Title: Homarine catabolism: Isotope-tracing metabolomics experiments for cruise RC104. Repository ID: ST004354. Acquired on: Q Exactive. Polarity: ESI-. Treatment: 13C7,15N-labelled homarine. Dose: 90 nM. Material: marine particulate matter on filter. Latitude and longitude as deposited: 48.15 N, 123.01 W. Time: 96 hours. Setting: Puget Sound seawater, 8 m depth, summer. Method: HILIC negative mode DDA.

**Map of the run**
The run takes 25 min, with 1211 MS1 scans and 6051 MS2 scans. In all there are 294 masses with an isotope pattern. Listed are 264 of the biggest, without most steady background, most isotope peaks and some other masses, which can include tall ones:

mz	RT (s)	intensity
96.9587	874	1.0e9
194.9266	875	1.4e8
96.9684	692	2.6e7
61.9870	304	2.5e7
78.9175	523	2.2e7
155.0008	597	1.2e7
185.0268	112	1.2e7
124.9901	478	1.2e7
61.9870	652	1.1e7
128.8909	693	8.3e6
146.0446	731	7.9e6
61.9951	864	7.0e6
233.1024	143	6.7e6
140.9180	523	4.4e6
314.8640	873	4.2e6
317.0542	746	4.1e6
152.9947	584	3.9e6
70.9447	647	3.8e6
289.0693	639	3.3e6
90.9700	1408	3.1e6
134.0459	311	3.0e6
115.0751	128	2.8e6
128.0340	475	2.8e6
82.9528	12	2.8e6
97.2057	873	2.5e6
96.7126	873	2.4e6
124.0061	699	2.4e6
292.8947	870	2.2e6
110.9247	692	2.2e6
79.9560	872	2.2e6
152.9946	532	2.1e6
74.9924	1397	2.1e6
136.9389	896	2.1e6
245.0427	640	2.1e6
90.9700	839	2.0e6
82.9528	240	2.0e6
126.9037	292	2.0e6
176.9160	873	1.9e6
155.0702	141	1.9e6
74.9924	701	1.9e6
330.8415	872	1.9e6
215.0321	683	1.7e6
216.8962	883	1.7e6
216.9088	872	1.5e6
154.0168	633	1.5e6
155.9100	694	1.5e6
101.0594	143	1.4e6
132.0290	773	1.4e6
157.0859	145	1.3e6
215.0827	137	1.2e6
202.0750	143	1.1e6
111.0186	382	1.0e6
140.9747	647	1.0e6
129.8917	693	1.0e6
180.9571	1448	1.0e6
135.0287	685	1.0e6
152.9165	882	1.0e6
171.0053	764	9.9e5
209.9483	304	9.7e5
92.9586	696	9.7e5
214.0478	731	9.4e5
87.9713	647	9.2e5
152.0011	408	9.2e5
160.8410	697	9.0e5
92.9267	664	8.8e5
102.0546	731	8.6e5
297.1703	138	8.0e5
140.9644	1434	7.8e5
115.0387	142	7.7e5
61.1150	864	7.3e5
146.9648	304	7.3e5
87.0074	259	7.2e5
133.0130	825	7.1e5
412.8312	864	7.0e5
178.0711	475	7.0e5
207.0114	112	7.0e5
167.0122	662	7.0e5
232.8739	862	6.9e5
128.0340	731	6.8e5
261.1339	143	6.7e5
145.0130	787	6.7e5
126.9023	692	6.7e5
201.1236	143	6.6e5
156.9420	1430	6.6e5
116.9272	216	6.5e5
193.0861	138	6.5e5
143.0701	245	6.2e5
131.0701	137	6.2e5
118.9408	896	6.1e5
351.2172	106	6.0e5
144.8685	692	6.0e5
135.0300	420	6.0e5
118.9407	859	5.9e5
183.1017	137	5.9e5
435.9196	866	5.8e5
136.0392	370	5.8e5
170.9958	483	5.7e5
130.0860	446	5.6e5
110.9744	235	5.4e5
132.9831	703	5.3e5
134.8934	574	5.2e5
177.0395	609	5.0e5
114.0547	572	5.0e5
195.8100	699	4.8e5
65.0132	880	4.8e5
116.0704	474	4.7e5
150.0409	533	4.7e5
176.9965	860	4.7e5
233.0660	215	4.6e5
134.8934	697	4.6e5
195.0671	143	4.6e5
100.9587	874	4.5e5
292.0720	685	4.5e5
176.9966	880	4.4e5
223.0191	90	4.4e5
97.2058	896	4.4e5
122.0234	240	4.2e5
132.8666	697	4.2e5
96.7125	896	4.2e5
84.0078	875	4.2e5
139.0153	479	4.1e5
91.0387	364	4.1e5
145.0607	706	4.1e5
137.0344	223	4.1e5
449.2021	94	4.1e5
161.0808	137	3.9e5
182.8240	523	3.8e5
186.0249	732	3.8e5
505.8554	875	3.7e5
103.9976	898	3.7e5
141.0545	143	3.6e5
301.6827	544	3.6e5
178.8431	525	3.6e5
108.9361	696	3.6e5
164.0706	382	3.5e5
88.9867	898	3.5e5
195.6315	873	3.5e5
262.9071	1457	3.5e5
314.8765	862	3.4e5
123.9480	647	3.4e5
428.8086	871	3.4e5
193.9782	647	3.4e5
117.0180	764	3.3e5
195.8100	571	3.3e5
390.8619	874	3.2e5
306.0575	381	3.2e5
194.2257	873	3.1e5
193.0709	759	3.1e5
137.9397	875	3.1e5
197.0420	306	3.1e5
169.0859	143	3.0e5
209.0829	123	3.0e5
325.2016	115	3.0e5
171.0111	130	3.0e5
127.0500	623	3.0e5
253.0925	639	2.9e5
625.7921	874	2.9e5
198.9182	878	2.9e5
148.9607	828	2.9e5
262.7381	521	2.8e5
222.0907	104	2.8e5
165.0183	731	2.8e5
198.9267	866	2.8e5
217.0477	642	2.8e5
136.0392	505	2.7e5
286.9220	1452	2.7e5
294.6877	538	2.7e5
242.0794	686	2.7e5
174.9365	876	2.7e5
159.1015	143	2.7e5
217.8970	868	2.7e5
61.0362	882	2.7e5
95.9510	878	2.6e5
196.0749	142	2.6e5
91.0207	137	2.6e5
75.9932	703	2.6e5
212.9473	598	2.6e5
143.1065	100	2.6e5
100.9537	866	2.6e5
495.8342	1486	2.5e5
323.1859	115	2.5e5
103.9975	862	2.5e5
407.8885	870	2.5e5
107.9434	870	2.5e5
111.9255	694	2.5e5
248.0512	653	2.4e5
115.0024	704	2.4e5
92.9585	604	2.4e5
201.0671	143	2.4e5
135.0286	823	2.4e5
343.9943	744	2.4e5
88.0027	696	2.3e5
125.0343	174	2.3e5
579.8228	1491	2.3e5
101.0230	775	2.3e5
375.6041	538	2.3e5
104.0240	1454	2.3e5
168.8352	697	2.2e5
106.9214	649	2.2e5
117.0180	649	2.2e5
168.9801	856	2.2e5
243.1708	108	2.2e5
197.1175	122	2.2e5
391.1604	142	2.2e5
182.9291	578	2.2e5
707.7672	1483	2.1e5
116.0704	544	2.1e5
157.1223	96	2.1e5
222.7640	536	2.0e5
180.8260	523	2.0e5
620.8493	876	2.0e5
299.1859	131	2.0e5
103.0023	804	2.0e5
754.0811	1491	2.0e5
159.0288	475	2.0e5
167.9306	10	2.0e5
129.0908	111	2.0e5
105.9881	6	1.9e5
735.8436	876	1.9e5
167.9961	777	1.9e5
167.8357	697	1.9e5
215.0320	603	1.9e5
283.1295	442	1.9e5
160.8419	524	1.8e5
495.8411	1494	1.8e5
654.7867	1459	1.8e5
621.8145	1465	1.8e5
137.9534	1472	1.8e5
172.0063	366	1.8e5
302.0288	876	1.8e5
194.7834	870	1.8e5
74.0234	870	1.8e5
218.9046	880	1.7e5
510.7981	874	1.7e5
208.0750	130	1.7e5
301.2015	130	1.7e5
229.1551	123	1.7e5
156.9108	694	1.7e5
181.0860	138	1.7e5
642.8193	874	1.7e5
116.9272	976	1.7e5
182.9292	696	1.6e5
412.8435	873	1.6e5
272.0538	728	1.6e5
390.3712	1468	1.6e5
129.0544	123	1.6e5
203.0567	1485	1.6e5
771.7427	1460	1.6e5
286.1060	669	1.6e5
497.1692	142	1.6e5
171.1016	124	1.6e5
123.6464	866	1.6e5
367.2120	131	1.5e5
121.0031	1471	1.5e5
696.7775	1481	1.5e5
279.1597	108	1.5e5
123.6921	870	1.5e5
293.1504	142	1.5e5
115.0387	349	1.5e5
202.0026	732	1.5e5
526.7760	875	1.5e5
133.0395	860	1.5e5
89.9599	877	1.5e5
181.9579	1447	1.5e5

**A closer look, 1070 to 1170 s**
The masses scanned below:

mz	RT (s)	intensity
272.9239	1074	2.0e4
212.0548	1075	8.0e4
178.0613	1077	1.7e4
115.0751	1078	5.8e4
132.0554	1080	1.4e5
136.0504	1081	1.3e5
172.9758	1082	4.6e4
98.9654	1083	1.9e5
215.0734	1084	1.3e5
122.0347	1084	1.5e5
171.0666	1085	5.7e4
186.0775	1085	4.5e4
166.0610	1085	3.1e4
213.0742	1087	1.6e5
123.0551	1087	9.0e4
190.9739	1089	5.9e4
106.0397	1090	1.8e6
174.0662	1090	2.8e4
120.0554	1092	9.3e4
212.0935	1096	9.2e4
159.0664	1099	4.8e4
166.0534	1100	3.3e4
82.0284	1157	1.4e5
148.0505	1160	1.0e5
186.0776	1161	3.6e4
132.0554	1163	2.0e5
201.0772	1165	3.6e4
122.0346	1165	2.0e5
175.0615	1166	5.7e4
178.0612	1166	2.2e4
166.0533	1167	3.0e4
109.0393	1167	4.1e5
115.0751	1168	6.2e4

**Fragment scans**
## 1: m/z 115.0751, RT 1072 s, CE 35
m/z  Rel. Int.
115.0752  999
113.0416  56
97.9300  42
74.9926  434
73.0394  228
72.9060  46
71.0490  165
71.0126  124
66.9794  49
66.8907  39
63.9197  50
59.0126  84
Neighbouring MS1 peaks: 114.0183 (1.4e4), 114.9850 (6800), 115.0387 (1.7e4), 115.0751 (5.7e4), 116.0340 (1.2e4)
Precursor loses C4H8 to 59.0126. Low-mass fragments fit 73.0394 C2H5N2O-, 71.0126 C3H3O2-, 59.0126 C2H3O2-.

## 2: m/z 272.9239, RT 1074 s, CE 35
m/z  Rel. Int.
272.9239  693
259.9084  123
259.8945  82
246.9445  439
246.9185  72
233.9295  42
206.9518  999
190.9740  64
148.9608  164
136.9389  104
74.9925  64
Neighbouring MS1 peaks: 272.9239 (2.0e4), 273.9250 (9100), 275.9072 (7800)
Reads as inorganic or metal-containing ion. Estimated probability 0.80.

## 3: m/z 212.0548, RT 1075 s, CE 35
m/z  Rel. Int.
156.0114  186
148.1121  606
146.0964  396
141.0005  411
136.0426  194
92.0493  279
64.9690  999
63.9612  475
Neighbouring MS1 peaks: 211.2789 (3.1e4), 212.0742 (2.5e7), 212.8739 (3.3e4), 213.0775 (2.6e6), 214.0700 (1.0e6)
Best ion formula, uncertain: C9H10NO5-. This spectrum alone may not be enough to confirm it. The spectrum may be mixed.

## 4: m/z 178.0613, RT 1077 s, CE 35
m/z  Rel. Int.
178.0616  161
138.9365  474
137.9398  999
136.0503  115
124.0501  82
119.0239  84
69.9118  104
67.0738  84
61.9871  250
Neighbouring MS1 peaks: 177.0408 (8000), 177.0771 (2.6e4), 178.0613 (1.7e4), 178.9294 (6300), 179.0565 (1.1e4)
Precursor loses C2H2O to 136.0503. Low-mass fragments fit 124.0501 C5H6N3O-.

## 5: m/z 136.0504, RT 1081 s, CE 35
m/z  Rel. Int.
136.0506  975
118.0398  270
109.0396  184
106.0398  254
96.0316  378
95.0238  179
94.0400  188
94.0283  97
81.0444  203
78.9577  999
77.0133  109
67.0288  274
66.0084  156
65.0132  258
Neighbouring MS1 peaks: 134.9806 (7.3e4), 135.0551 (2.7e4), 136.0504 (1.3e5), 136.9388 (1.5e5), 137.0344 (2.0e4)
Precursor loses H2O to 118.0398, HCN to 109.0396, CH2O to 106.0398, C2H2O to 94.0400. Low-mass fragments fit 109.0396 C5H5N2O-, 95.0238 C4H3N2O-, 81.0444 C4H5N2-, 67.0288 C3H3N2-.

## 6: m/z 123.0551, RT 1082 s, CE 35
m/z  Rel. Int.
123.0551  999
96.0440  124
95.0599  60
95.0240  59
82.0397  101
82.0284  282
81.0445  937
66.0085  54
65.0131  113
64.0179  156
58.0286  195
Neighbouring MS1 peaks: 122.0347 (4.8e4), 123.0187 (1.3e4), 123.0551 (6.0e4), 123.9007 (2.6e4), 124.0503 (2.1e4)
Precursor loses HCN to 96.0440, C2H2O to 81.0445. Low-mass fragments fit 95.0599 C5H7N2-, 95.0240 C4H3N2O-, 82.0397 C3H4N3-, 82.0284 C4H4NO-, 81.0445 C4H5N2-, 64.0179 C4H2N-.

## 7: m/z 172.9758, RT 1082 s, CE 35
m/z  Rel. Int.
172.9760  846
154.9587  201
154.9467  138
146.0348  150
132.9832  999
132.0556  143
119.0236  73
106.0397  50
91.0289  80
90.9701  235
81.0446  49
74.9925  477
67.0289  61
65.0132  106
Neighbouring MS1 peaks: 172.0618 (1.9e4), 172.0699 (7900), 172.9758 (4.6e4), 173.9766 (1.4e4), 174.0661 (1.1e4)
No confident match or formula.

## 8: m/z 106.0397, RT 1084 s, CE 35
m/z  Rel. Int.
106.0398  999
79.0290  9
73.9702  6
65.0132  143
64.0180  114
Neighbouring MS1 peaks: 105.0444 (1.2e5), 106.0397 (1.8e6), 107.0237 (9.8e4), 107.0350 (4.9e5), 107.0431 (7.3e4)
Low-mass fragments fit 79.0290 C4H3N2-, 64.0180 C4H2N-.

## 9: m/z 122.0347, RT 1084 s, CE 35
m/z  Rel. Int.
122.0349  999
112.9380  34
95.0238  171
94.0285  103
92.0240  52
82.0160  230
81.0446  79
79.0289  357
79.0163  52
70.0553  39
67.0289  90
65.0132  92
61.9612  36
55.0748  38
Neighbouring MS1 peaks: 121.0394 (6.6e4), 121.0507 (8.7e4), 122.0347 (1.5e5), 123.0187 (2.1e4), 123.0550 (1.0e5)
Precursor loses HCN to 95.0238, CH2O to 92.0240, HNCO to 79.0289. Low-mass fragments fit 95.0238 C4H3N2O-, 92.0240 C4H2N3-, 79.0289 C4H3N2-, 67.0289 C3H3N2-.

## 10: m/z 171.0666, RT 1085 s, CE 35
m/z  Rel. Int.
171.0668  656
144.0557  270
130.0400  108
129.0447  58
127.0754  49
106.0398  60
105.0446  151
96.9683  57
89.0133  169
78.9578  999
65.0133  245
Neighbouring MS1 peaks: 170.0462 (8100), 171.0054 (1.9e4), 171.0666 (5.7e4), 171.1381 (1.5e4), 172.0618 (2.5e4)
Best ion formula, uncertain: C9H7N4-. This spectrum alone may not be enough to confirm it.

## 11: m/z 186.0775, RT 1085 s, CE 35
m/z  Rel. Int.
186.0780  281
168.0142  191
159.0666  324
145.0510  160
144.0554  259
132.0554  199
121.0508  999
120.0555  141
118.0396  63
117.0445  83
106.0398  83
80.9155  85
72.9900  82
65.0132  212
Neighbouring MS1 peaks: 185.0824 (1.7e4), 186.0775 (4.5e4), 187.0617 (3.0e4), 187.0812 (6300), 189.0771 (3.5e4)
C9H8N5-; most likely C9H9N5 as [M-H]-. No structure assigned. A better scan would help confirm this. Estimated probability 0.88.
Assigned peaks: 65.0132 = C3HN2-; 106.0398 = C5H4N3- (C4H4N2 lost); 117.0445 = C7H5N2- (C2H3N3 lost); 118.0396 = C6H4N3- (C3H4N2 lost); 120.0555 = C6H6N3- (C3H2N2 lost); 121.0508 = C5H5N4- (C4H3N lost); 132.0554 = C7H6N3- (C2H2N2 lost); 144.0554 = C8H6N3- (CH2N2 lost); 145.0510 = C7H5N4- (C2H3N lost); 159.0666 = C8H7N4- (HCN lost); 186.0780 = C9H8N5- precursor

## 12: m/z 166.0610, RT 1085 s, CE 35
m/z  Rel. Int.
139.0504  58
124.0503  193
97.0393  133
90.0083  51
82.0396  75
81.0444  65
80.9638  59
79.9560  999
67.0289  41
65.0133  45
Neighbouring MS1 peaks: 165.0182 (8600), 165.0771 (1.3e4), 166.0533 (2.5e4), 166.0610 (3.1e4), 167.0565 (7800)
Precursor loses C2H2O to 124.0503. Low-mass fragments fit 97.0393 C4H5N2O-, 82.0396 C3H4N3-, 81.0444 C4H5N2-.

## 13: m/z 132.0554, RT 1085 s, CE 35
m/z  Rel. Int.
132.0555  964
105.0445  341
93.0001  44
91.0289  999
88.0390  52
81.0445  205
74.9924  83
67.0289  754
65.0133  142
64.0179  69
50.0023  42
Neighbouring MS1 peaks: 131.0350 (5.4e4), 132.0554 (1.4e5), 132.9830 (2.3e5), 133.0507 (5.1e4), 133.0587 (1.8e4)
Precursor loses HCN to 105.0445. Low-mass fragments fit 105.0445 C6H5N2-, 91.0289 C5H3N2-, 64.0179 C4H2N-.

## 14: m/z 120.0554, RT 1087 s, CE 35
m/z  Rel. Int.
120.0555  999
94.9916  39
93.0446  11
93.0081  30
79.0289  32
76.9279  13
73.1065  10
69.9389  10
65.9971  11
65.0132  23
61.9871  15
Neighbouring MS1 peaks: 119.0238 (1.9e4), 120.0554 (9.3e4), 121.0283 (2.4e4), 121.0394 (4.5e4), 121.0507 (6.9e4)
Precursor loses HCN to 93.0446. Low-mass fragments fit 93.0446 C5H5N2-, 79.0289 C4H3N2-.

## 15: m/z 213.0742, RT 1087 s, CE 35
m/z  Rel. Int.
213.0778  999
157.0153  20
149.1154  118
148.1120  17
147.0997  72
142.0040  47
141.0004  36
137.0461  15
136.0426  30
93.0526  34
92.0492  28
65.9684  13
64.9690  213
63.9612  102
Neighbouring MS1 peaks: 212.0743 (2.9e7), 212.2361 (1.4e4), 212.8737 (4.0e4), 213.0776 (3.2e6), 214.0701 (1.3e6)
Low-mass fragments fit 92.0492 C6H6N-. The spectrum may be mixed.

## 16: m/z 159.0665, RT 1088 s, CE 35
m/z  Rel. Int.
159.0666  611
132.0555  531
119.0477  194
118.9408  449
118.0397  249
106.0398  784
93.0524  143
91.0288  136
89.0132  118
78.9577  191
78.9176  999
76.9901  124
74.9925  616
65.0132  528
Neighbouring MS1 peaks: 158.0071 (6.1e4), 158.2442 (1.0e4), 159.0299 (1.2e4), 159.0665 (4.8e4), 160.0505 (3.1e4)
Best ion formula, uncertain: C8H7N4-. This spectrum alone may not be enough to confirm it. Estimated probability 0.73.
Assigned peaks: 65.0132 = C3HN2- (C5H6N2 lost); 91.0288 = C5H3N2- (C3H4N2 lost); 106.0398 = C5H4N3- (C3H3N lost); 118.0397 = C6H4N3- (C2H3N lost); 119.0477 = C6H5N3-•; 132.0555 = C7H6N3- (HCN lost); 159.0666 = C8H7N4- precursor

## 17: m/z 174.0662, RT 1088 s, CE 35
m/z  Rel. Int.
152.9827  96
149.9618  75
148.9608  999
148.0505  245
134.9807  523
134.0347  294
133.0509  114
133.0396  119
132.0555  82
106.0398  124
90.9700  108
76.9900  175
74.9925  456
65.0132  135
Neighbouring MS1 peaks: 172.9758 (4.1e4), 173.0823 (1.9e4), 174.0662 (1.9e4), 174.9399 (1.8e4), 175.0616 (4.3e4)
Low-mass fragments fit 106.0398 C5H4N3-.

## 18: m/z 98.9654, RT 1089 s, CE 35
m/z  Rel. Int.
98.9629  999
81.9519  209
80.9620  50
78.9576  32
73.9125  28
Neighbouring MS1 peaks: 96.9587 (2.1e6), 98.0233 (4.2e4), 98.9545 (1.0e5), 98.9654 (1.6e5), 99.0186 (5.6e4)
Reads as inorganic or metal-containing ion. Estimated probability 0.80. The spectrum may be mixed.

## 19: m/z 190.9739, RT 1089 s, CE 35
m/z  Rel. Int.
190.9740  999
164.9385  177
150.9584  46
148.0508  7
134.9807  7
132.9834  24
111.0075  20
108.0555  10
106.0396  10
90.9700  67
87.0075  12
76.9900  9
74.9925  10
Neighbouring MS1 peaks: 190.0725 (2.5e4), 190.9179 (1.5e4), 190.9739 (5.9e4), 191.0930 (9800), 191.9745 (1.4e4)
Precursor loses HPO3 to 111.0075. Low-mass fragments fit 111.0075 C5H3O3-, 87.0075 C3H3O3-.

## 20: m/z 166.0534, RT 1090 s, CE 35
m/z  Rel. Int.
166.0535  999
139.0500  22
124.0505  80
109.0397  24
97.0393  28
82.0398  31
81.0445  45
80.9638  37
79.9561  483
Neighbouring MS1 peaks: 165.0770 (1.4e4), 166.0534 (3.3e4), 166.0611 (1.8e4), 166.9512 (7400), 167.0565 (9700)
Not annotated.

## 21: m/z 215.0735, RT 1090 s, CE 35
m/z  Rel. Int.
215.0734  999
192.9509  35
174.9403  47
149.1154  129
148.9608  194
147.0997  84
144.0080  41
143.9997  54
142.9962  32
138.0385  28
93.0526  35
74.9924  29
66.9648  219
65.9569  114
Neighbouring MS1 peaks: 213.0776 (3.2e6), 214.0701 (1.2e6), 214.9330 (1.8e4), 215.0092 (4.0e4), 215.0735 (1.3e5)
No annotation.

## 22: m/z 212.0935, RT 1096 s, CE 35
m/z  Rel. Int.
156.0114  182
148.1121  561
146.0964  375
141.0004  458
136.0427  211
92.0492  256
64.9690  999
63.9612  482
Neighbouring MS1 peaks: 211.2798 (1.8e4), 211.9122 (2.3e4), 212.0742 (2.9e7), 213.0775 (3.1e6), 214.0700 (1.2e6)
Low-mass fragments fit 148.1121 C10H14N-, 146.0964 C10H12N-, 92.0492 C6H6N-. The spectrum may be mixed.

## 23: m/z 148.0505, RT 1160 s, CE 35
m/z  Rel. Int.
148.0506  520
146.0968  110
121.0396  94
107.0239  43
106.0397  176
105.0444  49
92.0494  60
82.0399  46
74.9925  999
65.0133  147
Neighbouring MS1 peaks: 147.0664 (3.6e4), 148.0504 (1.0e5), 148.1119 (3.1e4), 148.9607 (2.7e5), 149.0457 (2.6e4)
Precursor loses C2H2O to 106.0397. Low-mass fragments fit 106.0397 C5H4N3-, 92.0494 C6H6N-.

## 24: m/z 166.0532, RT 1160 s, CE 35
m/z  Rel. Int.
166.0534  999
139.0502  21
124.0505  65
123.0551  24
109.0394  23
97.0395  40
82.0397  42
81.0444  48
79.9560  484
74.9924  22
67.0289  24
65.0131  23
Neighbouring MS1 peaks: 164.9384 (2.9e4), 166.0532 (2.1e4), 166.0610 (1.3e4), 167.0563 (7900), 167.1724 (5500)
Unknown.

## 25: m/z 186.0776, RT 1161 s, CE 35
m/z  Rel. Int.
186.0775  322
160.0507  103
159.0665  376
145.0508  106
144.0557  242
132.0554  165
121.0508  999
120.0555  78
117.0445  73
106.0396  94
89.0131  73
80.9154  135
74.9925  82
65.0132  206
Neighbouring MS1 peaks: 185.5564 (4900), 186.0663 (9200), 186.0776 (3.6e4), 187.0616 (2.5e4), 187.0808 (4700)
C9H8N5-; most likely C9H9N5 as [M-H]-. No structure assigned. A better scan would help confirm this. Estimated probability 0.88.
Assigned peaks: 65.0132 = C3HN2-; 106.0396 = C5H4N3- (C4H4N2 lost); 117.0445 = C7H5N2- (C2H3N3 lost); 120.0555 = C6H6N3- (C3H2N2 lost); 121.0508 = C5H5N4- (C4H3N lost); 132.0554 = C7H6N3- (C2H2N2 lost); 144.0557 = C8H6N3- (CH2N2 lost); 145.0508 = C7H5N4- (C2H3N lost); 159.0665 = C8H7N4- (HCN lost); 186.0775 = C9H8N5- precursor

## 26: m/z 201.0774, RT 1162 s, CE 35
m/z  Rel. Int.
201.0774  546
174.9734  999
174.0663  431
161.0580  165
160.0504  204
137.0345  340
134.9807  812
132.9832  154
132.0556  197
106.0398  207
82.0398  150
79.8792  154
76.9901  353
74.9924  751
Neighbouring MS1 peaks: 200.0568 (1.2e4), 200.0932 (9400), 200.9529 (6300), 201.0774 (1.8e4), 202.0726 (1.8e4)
Low-mass fragments fit 82.0398 C3H4N3-.

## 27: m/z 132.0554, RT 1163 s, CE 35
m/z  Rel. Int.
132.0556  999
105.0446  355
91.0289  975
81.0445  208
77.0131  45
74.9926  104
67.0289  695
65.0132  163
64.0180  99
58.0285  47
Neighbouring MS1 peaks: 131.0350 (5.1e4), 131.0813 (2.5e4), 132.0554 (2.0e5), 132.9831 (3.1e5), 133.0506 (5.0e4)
Precursor loses HCN to 105.0446. Low-mass fragments fit 105.0446 C6H5N2-, 91.0289 C5H3N2-, 64.0180 C4H2N-.

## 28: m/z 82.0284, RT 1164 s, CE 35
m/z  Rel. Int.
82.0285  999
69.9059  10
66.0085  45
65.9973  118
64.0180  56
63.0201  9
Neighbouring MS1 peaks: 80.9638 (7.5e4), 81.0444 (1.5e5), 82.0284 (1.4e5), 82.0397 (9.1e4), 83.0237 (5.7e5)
Precursor loses H2O to 64.0180. Low-mass fragments fit 64.0180 C4H2N-.

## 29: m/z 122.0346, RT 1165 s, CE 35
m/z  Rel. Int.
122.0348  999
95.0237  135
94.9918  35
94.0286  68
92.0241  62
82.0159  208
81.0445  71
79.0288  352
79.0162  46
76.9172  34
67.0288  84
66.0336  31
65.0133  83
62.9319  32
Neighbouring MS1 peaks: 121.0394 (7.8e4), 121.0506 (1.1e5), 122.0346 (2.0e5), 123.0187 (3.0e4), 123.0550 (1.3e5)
Precursor loses HCN to 95.0237, CH2O to 92.0241, HNCO to 79.0288. Low-mass fragments fit 95.0237 C4H3N2O-, 92.0241 C4H2N3-, 79.0288 C4H3N2-, 67.0288 C3H3N2-, 66.0336 C4H4N-.

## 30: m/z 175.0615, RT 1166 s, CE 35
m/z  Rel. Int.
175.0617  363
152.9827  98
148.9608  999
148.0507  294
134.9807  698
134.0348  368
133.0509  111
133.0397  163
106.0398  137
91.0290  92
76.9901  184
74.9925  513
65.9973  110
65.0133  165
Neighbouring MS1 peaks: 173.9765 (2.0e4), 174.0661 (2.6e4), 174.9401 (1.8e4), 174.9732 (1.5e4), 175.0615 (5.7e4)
Best ion formula, uncertain: C7H11O5-. Much of the strong signal is not assigned to this ion.

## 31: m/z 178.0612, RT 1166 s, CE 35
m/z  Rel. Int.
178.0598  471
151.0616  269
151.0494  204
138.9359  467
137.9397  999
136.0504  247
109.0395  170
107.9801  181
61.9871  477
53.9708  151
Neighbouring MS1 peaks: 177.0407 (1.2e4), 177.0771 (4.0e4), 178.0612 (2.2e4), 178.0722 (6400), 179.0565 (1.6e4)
Best ion formula, uncertain: C8H8N3O2-. A better scan would help confirm this. Much of the strong signal is not assigned to this ion.

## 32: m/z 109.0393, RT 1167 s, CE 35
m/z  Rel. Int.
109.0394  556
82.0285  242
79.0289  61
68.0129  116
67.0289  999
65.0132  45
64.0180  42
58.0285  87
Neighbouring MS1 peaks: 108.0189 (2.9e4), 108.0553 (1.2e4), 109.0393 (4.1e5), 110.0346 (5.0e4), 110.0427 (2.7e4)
Precursor loses HCN to 82.0285, C2H2O to 67.0289. Low-mass fragments fit 82.0285 C4H4NO-, 79.0289 C4H3N2-, 68.0129 C3H2NO-, 67.0289 C3H3N2-.

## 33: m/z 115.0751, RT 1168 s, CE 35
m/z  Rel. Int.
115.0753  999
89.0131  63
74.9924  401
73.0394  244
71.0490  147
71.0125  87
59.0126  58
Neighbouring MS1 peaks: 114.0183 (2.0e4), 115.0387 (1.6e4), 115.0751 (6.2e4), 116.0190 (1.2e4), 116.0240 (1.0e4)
Precursor loses C4H8 to 59.0126. Low-mass fragments fit 73.0394 C2H5N2O-, 71.0125 C3H3O2-, 59.0126 C2H3O2-.

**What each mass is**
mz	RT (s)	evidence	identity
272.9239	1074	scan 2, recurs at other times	probably an inorganic or metal-containing ion (perhaps background, or a peak's tail)
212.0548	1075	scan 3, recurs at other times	tentatively C9H10NO5- (the spectrum may be mixed) (perhaps background, or a peak's tail)
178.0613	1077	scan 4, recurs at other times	unassigned (perhaps background, or a peak's tail)
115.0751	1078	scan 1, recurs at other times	unassigned (perhaps background, or a peak's tail)
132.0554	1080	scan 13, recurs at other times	unassigned (perhaps background, or a peak's tail)
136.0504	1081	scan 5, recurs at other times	unassigned (perhaps background, or a peak's tail)
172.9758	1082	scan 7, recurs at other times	unassigned (perhaps background, or a peak's tail)
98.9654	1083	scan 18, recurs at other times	probably an inorganic or metal-containing ion (perhaps background, or a peak's tail)
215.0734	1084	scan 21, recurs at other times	unassigned (perhaps background, or a peak's tail)
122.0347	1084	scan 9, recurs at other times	unassigned (perhaps background, or a peak's tail)
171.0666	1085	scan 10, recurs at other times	tentatively C9H7N4- (perhaps background, or a peak's tail)
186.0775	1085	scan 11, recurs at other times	probably C9H9N5 [M-H]- (perhaps background, or a peak's tail)
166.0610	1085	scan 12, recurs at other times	unassigned (perhaps background, or a peak's tail)
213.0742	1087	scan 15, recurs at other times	unassigned (perhaps background, or a peak's tail)
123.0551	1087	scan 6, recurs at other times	unassigned (perhaps background, or a peak's tail)
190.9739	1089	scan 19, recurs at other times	unassigned (perhaps background, or a peak's tail)
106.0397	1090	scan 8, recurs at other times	unassigned (perhaps background, or a peak's tail)
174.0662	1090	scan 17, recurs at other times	unassigned (perhaps background, or a peak's tail)
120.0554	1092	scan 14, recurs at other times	unassigned (perhaps background, or a peak's tail)
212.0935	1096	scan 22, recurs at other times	unassigned (perhaps background, or a peak's tail)
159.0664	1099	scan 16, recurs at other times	tentatively C8H7N4- (perhaps background, or a peak's tail)
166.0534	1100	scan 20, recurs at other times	unassigned (perhaps background, or a peak's tail)
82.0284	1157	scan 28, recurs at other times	unassigned (perhaps background, or a peak's tail)
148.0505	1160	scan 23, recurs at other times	unassigned (perhaps background, or a peak's tail)
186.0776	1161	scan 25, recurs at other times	probably C9H9N5 [M-H]- (perhaps background, or a peak's tail)
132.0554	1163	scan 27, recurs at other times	unassigned (perhaps background, or a peak's tail)
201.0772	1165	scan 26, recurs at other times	unassigned (perhaps background, or a peak's tail)
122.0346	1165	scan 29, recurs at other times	unassigned (perhaps background, or a peak's tail)
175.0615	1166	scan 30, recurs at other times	tentatively C7H11O5- (the spectrum may be mixed) (perhaps background, or a peak's tail)
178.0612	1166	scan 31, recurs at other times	tentatively C8H8N3O2- (the spectrum may be mixed) (perhaps background, or a peak's tail)
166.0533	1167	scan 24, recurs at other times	unassigned (perhaps background, or a peak's tail)
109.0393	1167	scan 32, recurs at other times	unassigned (perhaps background, or a peak's tail)
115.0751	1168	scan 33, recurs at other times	unassigned (perhaps background, or a peak's tail)